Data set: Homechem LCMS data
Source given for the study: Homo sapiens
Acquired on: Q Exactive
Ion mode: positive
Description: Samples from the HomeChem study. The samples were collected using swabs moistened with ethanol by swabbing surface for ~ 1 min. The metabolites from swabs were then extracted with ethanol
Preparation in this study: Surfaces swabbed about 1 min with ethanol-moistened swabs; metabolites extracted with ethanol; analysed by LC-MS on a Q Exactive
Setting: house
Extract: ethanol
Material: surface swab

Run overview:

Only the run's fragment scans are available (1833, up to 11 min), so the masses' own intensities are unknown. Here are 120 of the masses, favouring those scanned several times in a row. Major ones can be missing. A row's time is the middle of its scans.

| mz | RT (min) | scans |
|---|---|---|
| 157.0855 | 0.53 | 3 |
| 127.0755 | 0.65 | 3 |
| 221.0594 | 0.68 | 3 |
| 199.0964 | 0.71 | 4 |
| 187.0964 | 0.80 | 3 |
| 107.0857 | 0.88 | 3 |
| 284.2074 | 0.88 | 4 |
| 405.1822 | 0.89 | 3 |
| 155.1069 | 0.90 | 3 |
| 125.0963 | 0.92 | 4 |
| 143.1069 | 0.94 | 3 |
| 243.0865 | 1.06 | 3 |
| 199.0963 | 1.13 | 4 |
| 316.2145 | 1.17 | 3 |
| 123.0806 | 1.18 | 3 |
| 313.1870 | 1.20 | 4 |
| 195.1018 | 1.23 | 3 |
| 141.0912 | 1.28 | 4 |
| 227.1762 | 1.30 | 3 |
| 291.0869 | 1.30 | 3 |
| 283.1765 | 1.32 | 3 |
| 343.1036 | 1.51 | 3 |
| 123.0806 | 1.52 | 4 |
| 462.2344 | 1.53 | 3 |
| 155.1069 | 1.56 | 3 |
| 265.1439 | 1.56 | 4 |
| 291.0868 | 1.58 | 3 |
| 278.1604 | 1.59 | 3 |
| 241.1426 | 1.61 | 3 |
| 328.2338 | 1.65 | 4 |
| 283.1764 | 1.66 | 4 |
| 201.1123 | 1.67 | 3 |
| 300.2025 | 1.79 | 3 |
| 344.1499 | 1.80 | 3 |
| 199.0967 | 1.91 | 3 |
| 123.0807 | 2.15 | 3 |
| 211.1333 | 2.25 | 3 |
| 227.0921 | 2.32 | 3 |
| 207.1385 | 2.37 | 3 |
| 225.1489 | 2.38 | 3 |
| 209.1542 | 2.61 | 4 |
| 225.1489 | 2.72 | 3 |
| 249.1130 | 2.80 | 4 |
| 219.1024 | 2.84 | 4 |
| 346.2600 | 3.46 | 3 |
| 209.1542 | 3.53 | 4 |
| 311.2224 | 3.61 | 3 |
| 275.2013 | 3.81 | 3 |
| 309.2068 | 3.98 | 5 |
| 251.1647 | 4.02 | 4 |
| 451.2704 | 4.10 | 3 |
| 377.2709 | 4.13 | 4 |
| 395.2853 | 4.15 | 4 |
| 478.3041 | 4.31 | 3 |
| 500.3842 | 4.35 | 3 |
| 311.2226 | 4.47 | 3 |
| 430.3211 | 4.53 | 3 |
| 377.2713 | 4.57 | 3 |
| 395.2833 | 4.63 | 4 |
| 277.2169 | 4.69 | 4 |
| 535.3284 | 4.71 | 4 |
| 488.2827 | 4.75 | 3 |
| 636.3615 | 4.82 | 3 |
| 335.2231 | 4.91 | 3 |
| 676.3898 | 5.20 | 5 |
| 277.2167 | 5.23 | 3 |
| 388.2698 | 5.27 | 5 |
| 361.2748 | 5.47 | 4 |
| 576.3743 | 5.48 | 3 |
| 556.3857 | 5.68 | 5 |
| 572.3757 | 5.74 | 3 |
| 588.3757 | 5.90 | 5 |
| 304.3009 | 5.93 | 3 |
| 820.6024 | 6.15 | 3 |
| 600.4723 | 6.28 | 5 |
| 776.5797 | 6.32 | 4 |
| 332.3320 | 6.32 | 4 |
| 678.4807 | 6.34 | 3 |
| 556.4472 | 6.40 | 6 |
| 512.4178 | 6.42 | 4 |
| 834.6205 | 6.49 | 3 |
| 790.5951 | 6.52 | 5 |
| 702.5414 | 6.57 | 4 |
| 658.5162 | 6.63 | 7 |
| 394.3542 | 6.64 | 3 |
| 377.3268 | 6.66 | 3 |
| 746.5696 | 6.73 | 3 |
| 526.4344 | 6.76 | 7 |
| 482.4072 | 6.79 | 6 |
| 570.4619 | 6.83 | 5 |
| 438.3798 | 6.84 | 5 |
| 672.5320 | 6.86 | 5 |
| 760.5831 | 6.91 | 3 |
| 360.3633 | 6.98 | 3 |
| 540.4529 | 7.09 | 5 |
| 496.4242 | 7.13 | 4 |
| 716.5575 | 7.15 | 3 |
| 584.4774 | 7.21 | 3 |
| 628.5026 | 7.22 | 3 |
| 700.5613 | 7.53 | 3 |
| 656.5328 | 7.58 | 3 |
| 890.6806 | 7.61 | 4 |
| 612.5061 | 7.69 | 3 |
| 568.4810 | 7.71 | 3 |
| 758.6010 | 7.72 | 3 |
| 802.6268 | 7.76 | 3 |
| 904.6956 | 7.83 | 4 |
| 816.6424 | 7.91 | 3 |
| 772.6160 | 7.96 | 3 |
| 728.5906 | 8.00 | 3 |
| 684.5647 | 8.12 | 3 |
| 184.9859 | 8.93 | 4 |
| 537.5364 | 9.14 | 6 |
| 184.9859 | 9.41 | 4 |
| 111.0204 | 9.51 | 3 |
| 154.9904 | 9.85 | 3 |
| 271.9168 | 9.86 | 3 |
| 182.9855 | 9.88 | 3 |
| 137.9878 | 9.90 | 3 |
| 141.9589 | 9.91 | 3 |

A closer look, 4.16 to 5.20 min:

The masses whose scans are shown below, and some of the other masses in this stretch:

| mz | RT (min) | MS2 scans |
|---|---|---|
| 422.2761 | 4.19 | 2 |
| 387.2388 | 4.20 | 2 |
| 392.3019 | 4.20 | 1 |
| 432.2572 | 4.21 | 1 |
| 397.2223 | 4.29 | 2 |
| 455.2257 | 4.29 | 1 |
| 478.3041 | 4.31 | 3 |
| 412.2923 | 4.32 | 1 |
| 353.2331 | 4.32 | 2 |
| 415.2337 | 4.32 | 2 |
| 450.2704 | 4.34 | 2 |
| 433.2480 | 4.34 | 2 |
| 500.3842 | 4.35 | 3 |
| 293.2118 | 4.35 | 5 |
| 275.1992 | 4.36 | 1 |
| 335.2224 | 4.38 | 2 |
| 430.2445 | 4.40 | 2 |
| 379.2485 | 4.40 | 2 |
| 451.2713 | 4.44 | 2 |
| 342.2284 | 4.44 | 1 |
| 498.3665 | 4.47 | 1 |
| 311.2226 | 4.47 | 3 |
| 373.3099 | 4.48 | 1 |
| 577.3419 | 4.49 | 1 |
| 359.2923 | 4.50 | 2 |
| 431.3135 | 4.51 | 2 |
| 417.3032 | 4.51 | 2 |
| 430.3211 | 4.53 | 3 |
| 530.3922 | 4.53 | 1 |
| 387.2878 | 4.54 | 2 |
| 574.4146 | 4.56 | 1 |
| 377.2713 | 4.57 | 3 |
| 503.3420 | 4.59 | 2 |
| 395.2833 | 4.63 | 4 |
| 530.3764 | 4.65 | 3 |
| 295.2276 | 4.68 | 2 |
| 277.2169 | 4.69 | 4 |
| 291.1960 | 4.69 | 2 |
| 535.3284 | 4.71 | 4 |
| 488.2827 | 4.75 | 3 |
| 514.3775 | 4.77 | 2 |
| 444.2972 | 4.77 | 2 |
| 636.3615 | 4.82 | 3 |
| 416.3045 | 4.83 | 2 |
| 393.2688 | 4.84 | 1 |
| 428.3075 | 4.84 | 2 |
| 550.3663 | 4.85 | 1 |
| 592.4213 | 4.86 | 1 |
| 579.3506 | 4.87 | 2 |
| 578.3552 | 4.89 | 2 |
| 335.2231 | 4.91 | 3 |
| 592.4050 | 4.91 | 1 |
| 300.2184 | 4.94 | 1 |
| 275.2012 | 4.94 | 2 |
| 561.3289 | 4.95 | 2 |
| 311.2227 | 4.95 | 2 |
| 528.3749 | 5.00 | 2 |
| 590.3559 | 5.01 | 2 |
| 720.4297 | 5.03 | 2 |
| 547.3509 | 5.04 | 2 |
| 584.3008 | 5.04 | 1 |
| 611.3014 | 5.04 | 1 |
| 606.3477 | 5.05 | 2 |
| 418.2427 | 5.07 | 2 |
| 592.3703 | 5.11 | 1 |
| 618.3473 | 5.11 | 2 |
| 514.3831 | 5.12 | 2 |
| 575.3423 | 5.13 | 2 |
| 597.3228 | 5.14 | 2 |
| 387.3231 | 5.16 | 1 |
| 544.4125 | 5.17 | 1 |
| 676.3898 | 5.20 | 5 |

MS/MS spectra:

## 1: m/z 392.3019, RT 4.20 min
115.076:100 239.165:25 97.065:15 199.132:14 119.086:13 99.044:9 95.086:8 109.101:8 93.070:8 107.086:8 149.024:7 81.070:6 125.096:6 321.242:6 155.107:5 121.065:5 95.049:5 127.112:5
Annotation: Ranked ion formulas (unconfirmed): C20H42NO6+, score 0.64. Top candidate: [M+NH4]+ of C20H38O6. If C20H42NO6+: assigned ions: 321.242 C20H33O3+, 199.132 C11H19O3+, 155.107 C9H15O2+, 127.112 C8H15O+, 125.096 C8H13O+, 121.065 C8H9O+, 119.086 C9H11+, 115.076 C6H11O2+, 109.101 C8H13+, 107.086 C8H11+, 99.044 C5H7O2+, 97.065 C6H9O+, 95.086 C7H11+, 95.049 C6H7O+, 93.070 C7H9+, 81.070 C6H9+. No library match.

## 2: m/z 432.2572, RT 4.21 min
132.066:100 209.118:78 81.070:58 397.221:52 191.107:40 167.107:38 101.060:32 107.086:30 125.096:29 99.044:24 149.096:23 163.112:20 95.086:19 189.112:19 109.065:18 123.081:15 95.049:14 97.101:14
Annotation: Ranked ion formulas (unconfirmed): C25H38NO3S+, score 0.59; C19H39NNaO8+, score 0.15. Top candidate: [M+H]+ of C25H37NO3S. If C25H38NO3S+: assigned product ions: 397.221 C25H33O2S+, 209.118 C12H17O3+, 191.107 C12H15O2+, 167.107 C10H15O2+, 163.112 C11H15O+, 149.096 C10H13O+, 132.066 C5H10NO3+, 125.096 C8H13O+, 123.081 C8H11O+, 109.065 C7H9O+, 107.086 C8H11+, 101.060 C5H9O2+, 99.044 C5H7O2+, 97.101 C7H13+, 95.086 C7H11+, 95.049 C6H7O+, 81.070 C6H9+. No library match.

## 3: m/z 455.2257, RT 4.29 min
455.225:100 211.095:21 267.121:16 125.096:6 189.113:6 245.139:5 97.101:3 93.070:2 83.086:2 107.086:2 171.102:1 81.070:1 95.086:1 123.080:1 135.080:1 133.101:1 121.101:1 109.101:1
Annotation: Tentative composition C21H36NaO9+.
Assigned peaks: 81.070 C6H9+ | 83.086 C6H11+ | 93.070 C7H9+ | 95.086 C7H11+ | 97.101 C7H13+ | 107.086 C8H11+ | 109.101 C8H13+ | 121.101 C9H13+ | 123.080 C8H11O+ | 125.096 C8H13O+ | 133.101 C10H13+ | 135.080 C9H11O+ | 171.102 C9H15O3+ | 189.113 C9H17O4+ | 211.095 C9H16NaO4+ | 245.139 C12H21O5+ | 267.121 C12H20NaO5+ loss of C9H16O4 | 455.225 C21H36NaO9+ (precursor)

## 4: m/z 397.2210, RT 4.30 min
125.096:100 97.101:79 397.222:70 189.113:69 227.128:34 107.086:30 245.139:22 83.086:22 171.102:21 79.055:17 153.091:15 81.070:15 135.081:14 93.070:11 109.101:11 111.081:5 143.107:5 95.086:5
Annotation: Tentative composition C21H33O7+. This ion alone may not settle the call. Estimated probability 0.67.
Assigned peaks: 79.055 C6H7+ | 81.070 C6H9+ | 83.086 C6H11+ | 93.070 C7H9+ | 95.086 C7H11+ | 97.101 C7H13+ | 107.086 C8H11+ | 109.101 C8H13+ | 111.081 C7H11O+ | 125.096 C8H13O+ | 135.081 C9H11O+ | 143.107 C8H15O2+ | 153.091 C9H13O2+ | 171.102 C9H15O3+ | 189.113 C9H17O4+ | 227.128 C12H19O4+ loss of C9H14O3 | 245.139 C12H21O5+ loss of C9H12O2 | 397.222 C21H33O7+ (precursor)

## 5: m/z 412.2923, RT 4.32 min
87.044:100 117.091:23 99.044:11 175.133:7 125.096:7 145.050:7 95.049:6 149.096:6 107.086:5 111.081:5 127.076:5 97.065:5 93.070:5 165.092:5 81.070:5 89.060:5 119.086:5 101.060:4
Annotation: C19H42NO8+; most likely C19H38O8 as [M+NH4]+. No structure assigned. Estimated probability 0.76.
Assigned peaks: 81.070 C6H9+ | 87.044 C4H7O2+ | 89.060 C4H9O2+ | 93.070 C7H9+ | 95.049 C6H7O+ | 97.065 C6H9O+ | 99.044 C5H7O2+ | 101.060 C5H9O2+ | 107.086 C8H11+ | 111.081 C7H11O+ | 117.091 C6H13O2+ | 119.086 C9H11+ | 125.096 C8H13O+ | 127.076 C7H11O2+ | 145.050 C6H9O4+ | 149.096 C10H13O+ | 165.092 C10H13O2+ | 175.133 C9H19O3+

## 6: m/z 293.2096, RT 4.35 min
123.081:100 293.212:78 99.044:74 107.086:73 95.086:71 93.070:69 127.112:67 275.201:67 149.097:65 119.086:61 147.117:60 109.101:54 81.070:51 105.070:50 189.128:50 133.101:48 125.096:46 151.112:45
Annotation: Fragments with one fitting formula: 151.112 C10H15O+, 147.117 C11H15+, 133.101 C10H13+, 127.112 C8H15O+, 125.096 C8H13O+, 123.081 C8H11O+, 119.086 C9H11+, 109.101 C8H13+, 107.086 C8H11+, 105.070 C8H9+, 99.044 C5H7O2+, 95.086 C7H11+, 93.070 C7H9+, 81.070 C6H9+. Ranked ion formulas (unconfirmed): C16H30NaO3+, score 0.14. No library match.

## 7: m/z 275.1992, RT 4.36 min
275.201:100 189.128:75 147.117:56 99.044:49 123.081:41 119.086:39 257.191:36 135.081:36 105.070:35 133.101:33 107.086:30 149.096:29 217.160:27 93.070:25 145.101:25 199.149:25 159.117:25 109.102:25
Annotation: Fragments with one fitting formula: 159.117 C12H15+, 149.096 C10H13O+, 147.117 C11H15+, 145.101 C11H13+, 135.081 C9H11O+, 133.101 C10H13+, 123.081 C8H11O+, 119.086 C9H11+, 109.102 C8H13+, 107.086 C8H11+, 105.070 C8H9+, 99.044 C5H7O2+, 93.070 C7H9+. Ranked ion formulas (unconfirmed): C16H28NaO2+, score 0.10. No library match.

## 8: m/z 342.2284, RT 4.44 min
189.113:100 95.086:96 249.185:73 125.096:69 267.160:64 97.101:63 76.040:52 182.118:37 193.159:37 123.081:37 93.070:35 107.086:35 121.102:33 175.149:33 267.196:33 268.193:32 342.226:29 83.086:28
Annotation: Tentatively the lipid FA 16:2;O2 amide of glycine (C18H31NO5, [M+H]+). Estimated probability 0.54.
Assigned peaks: 76.040 C2H6NO2+ | 83.086 C6H11+ | 93.070 C7H9+ | 95.086 C7H11+ | 97.101 C7H13+ | 107.086 C8H11+ | 121.102 C9H13+ | 123.081 C8H11O+ | 125.096 C8H13O+ | 175.149 C13H19+ loss of C5H13NO5 | 182.118 C10H16NO2+ loss of C8H16O3 | 189.113 C9H17O4+ loss of C9H15NO | 193.159 C13H21O+ loss of C5H11NO4 | 249.185 C16H25O2+ loss of C2H7NO3 | 267.160 C15H23O4+ loss of C3H9NO | 267.196 C16H27O3+ loss of C2H5NO2 | 342.226 C18H32NO5+ (precursor)

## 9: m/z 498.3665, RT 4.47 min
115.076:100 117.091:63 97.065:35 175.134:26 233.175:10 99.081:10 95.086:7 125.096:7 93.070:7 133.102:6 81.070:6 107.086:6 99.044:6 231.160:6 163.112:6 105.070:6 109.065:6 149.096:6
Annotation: C24H52NO9+; most likely C24H48O9 as [M+NH4]+. No structure assigned. Estimated probability 0.87.
Assigned peaks: 81.070 C6H9+ | 93.070 C7H9+ | 95.086 C7H11+ | 97.065 C6H9O+ | 99.044 C5H7O2+ | 99.081 C6H11O+ | 105.070 C8H9+ | 107.086 C8H11+ | 109.065 C7H9O+ | 115.076 C6H11O2+ | 117.091 C6H13O2+ | 125.096 C8H13O+ | 133.102 C10H13+ | 149.096 C10H13O+ | 163.112 C11H15O+ | 175.134 C9H19O3+ | 231.160 C12H23O4+ | 233.175 C12H25O4+

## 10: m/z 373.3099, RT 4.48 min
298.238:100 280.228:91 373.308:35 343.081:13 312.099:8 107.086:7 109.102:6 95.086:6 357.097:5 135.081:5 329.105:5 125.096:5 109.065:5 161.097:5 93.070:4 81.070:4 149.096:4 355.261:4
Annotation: Fragments with one fitting formula: 109.102 C8H13+, 107.086 C8H11+, 95.086 C7H11+. Formula: undetermined. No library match.

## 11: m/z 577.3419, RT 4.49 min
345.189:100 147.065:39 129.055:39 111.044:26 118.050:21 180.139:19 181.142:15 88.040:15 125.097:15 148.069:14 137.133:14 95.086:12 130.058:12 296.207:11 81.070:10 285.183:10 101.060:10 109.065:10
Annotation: Fragments with one fitting formula: 147.065 C6H11O4+, 137.133 C10H17+, 129.055 C6H9O3+, 125.097 C8H13O+, 118.050 C4H8NO3+, 111.044 C6H7O2+, 109.065 C7H9O+, 101.060 C5H9O2+, 95.086 C7H11+, 88.040 C3H6NO2+, 81.070 C6H9+. Formula: undetermined. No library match.

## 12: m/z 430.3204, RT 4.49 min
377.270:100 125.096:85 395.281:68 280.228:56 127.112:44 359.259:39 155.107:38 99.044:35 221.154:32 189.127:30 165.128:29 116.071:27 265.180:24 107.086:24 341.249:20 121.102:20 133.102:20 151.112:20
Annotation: Fragments with one fitting formula: 165.128 C11H17O+, 155.107 C9H15O2+, 151.112 C10H15O+, 133.102 C10H13+, 127.112 C8H15O+, 125.096 C8H13O+, 121.102 C9H13+, 116.071 C5H10NO2+, 107.086 C8H11+, 99.044 C5H7O2+. Formula: undetermined. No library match.

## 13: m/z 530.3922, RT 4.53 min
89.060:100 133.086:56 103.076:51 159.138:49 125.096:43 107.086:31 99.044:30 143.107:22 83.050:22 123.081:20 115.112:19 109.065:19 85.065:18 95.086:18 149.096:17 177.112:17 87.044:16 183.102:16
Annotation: C25H56NO10+; most likely C25H52O10 as [M+NH4]+. No structure assigned. Estimated probability 0.73.
Assigned peaks: 83.050 C5H7O+ | 85.065 C5H9O+ | 87.044 C4H7O2+ | 89.060 C4H9O2+ | 95.086 C7H11+ | 99.044 C5H7O2+ | 103.076 C5H11O2+ | 107.086 C8H11+ | 109.065 C7H9O+ | 115.112 C7H15O+ | 123.081 C8H11O+ | 125.096 C8H13O+ | 133.086 C6H13O3+ | 143.107 C8H15O2+ | 149.096 C10H13O+ | 159.138 C9H19O2+ | 177.112 C8H17O4+ | 183.102 C10H15O3+

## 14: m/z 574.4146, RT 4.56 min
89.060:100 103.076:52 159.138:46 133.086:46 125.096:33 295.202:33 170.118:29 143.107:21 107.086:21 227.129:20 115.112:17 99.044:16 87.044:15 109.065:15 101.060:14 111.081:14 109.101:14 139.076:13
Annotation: Fragments with one fitting formula: 170.118 C9H16NO2+, 159.138 C9H19O2+, 143.107 C8H15O2+, 133.086 C6H13O3+, 125.096 C8H13O+, 115.112 C7H15O+, 111.081 C7H11O+, 109.101 C8H13+, 109.065 C7H9O+, 107.086 C8H11+, 103.076 C5H11O2+, 101.060 C5H9O2+, 99.044 C5H7O2+, 89.060 C4H9O2+, 87.044 C4H7O2+. Often a marker: 133.086 (polyethylene glycol unit), 89.060 (polyethylene glycol unit); isomers are possible. Formula: undetermined. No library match.

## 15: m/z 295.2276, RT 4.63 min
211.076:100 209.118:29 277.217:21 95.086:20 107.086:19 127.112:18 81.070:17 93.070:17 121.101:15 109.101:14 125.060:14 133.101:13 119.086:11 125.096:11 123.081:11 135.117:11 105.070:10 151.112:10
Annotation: C18H31O3+; most likely C18H30O3 as [M+H]+. No structure assigned. Estimated probability 0.95.
Assigned peaks: 81.070 C6H9+ | 93.070 C7H9+ | 95.086 C7H11+ | 105.070 C8H9+ loss of C10H22O3 | 107.086 C8H11+ loss of C10H20O3 | 109.101 C8H13+ loss of C10H18O3 | 119.086 C9H11+ loss of C9H20O3 | 121.101 C9H13+ loss of C9H18O3 | 123.081 C8H11O+ loss of C10H20O2 | 125.060 C7H9O2+ loss of C11H22O | 125.096 C8H13O+ loss of C10H18O2 | 127.112 C8H15O+ loss of C10H16O2 | 133.101 C10H13+ loss of C8H18O3 | 135.117 C10H15+ loss of C8H16O3 | 151.112 C10H15O+ loss of C8H16O2 | 209.118 C12H17O3+ loss of C6H14 | 277.217 C18H29O2+ loss of H2O

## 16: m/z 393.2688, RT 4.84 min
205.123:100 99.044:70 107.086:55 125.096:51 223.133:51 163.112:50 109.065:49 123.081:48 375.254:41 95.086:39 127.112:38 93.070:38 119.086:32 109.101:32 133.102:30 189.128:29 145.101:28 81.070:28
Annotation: Fragments with one fitting formula: 163.112 C11H15O+, 145.101 C11H13+, 133.102 C10H13+, 127.112 C8H15O+, 125.096 C8H13O+, 123.081 C8H11O+, 119.086 C9H11+, 109.101 C8H13+, 109.065 C7H9O+, 107.086 C8H11+, 99.044 C5H7O2+, 95.086 C7H11+, 93.070 C7H9+, 81.070 C6H9+. Ranked ion formulas (unconfirmed): C20H41O5S+, score 0.22. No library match.

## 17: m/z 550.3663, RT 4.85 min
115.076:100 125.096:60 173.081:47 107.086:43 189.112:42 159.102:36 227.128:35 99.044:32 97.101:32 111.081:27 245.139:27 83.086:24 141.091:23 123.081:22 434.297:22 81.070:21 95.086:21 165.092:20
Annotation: Fragments with one fitting formula: 173.081 C8H13O4+, 165.092 C10H13O2+, 159.102 C8H15O3+, 141.091 C8H13O2+, 125.096 C8H13O+, 123.081 C8H11O+, 115.076 C6H11O2+, 111.081 C7H11O+, 107.086 C8H11+, 99.044 C5H7O2+, 97.101 C7H13+, 95.086 C7H11+, 83.086 C6H11+, 81.070 C6H9+. Ranked ion formulas (unconfirmed): C31H53NO5P+, score 0.28. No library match.

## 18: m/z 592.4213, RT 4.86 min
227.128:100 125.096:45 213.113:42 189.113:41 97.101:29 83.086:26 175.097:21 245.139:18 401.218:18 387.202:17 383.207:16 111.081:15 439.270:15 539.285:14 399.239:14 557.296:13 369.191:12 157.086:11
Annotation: Ranked ion formulas (unconfirmed): C34H58NO7+, score 0.53. If C34H58NO7+: peaks explained: 439.270 C24H39O7+, 399.239 C21H35O7+, 383.207 C20H31O7+, 369.191 C19H29O7+, 245.139 C12H21O5+, 227.128 C12H19O4+, 213.113 C11H17O4+, 189.113 C9H17O4+, 175.097 C8H15O4+, 157.086 C8H13O3+, 125.096 C8H13O+, 111.081 C7H11O+, 97.101 C7H13+, 83.086 C6H11+. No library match.

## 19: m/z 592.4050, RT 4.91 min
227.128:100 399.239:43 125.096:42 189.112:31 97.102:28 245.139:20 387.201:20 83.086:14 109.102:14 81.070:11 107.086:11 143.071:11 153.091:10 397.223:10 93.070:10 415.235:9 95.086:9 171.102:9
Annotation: Tentative composition C30H58NO10+. Estimated probability 0.58.
Assigned peaks: 81.070 C6H9+ | 83.086 C6H11+ | 93.070 C7H9+ | 95.086 C7H11+ | 97.102 C7H13+ | 107.086 C8H11+ | 109.102 C8H13+ | 125.096 C8H13O+ | 143.071 C7H11O3+ | 153.091 C9H13O2+ | 171.102 C9H15O3+ | 189.112 C9H17O4+ | 227.128 C12H19O4+ | 245.139 C12H21O5+

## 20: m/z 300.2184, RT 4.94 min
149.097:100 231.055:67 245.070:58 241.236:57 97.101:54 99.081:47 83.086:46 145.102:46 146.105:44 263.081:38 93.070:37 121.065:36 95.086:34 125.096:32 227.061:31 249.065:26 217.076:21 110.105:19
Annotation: Fragments with one fitting formula: 125.096 C8H13O+, 99.081 C6H11O+, 97.101 C7H13+, 95.086 C7H11+, 93.070 C7H9+, 83.086 C6H11+. Formula: undetermined. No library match.

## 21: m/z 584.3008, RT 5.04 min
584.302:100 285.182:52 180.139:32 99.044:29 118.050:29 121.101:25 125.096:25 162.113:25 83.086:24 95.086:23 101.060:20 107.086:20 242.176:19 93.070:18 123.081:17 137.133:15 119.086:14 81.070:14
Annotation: Fragments with one fitting formula: 162.113 C7H16NO3+, 137.133 C10H17+, 125.096 C8H13O+, 123.081 C8H11O+, 121.101 C9H13+, 119.086 C9H11+, 118.050 C4H8NO3+, 107.086 C8H11+, 101.060 C5H9O2+, 99.044 C5H7O2+, 95.086 C7H11+, 93.070 C7H9+, 83.086 C6H11+, 81.070 C6H9+. Formula: undetermined. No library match.

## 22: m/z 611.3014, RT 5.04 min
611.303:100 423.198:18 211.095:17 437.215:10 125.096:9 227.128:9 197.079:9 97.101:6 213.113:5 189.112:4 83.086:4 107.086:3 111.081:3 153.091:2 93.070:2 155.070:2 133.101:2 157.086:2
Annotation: Fragments with one fitting formula: 157.086 C8H13O3+, 133.101 C10H13+, 125.096 C8H13O+, 111.081 C7H11O+, 107.086 C8H11+, 97.101 C7H13+, 93.070 C7H9+, 83.086 C6H11+. Formula: undetermined. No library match.

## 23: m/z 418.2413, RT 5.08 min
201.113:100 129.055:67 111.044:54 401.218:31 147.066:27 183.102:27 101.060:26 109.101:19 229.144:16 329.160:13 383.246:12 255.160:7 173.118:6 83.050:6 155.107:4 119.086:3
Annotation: Fragments with one fitting formula: 173.118 C9H17O3+, 147.066 C6H11O4+, 129.055 C6H9O3+, 111.044 C6H7O2+, 109.101 C8H13+, 101.060 C5H9O2+, 83.050 C5H7O+. Ranked ion formulas (unconfirmed): C18H37NNaO8+, score 0.19. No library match.

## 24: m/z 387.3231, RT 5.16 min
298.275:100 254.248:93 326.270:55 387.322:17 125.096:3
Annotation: C21H43N2O4+; most likely C21H42N2O4 as [M+H]+. No structure assigned. Estimated probability 0.71.
Ranked candidates for C21H42N2O4 [M+H]+: CCCCCCCCCCCCCC(=O)NCCN(CCO)CCC(=O)O 0.14 | CCCCCCCCCCCCCC(=O)NCCN(CCO)C(C)C(=O)O 0.10 | other 0.76
Assigned peaks: 254.248 C16H32NO+ loss of C5H11NO3 | 298.275 C18H36NO2+ loss of C3H7NO2 | 326.270 C19H36NO3+ loss of C2H7NO | 387.322 C21H43N2O4+ (precursor)

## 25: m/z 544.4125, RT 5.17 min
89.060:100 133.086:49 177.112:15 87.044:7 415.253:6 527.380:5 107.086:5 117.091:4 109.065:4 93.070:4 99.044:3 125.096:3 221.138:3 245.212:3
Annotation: Fragments with one fitting formula: 133.086 C6H13O3+, 89.060 C4H9O2+, 87.044 C4H7O2+. Often a marker: 133.086 (polyethylene glycol unit), 89.060 (polyethylene glycol unit); isomers are possible. Formula: undetermined. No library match.

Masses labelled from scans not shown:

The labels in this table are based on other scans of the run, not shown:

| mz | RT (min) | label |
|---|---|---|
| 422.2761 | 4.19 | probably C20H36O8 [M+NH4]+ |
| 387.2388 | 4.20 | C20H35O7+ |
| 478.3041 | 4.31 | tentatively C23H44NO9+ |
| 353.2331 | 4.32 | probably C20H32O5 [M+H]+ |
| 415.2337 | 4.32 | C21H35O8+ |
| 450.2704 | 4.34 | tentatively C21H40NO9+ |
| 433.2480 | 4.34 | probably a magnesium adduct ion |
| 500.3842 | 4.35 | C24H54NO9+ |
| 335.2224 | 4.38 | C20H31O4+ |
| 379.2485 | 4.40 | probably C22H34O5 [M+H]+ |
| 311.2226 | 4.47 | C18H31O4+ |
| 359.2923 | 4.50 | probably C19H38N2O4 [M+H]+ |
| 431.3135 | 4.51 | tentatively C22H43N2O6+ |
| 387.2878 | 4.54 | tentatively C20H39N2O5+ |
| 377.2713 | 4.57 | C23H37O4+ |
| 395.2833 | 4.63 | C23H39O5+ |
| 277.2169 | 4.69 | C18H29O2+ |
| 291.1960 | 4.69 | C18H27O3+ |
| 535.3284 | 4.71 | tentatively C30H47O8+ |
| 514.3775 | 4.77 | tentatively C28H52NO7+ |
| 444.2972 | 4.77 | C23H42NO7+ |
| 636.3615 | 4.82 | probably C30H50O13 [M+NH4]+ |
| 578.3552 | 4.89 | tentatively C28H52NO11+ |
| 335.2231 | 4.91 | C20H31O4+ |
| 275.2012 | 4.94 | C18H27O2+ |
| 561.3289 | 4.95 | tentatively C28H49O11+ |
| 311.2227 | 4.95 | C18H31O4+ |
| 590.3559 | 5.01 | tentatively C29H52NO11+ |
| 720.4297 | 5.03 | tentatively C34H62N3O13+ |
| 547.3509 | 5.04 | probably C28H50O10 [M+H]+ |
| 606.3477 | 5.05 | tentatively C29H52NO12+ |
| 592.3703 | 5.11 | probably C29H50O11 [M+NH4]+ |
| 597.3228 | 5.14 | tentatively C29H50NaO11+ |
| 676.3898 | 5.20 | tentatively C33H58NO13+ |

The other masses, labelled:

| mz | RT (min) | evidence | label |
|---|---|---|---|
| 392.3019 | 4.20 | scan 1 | not assigned |
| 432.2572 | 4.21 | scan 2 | not assigned |
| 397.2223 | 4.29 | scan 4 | tentatively C21H33O7+ |
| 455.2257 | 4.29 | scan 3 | tentatively C21H36NaO9+ |
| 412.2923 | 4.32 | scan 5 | probably C19H38O8 [M+NH4]+ |
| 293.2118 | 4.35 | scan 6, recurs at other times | not assigned (perhaps background, or a peak's tail) |
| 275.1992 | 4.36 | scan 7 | not assigned |
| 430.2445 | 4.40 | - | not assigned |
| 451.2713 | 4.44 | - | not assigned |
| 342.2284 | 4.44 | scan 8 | tentatively FA 16:2;O2 amide of glycine, C18H31NO5 [M+H]+ |
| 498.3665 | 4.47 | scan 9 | probably C24H48O9 [M+NH4]+ |
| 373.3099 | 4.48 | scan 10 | not assigned |
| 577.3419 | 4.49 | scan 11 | not assigned |
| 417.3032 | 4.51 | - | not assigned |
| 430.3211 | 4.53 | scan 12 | not assigned |
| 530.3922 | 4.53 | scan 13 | probably C25H52O10 [M+NH4]+ |
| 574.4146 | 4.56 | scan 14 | not assigned |
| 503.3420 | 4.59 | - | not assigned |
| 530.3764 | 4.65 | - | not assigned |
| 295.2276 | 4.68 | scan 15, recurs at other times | probably C18H30O3 [M+H]+ (perhaps background, or a peak's tail) |
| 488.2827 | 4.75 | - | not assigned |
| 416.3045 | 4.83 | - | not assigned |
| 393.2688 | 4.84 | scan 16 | not assigned |
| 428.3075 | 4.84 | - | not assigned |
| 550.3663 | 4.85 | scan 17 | not assigned |
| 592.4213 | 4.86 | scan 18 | not assigned |
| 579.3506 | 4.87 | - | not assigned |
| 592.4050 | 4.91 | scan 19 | tentatively C30H58NO10+ |
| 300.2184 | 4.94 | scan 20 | not assigned |
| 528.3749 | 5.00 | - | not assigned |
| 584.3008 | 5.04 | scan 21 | not assigned |
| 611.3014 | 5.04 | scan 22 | not assigned |
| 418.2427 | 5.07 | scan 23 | not assigned |
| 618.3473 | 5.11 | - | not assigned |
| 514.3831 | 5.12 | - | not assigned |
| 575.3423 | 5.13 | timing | probably [M+H]+ of the molecule that gives 592.3703 (C29H50O11) |
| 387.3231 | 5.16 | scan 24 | probably C21H42N2O4 [M+H]+ |
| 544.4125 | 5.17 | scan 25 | not assigned |

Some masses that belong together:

- At 5.11 min, 2 masses probably come from one molecule, C29H50O11: 592.3703 [M+NH4]+ and 575.3423 [M+H]+.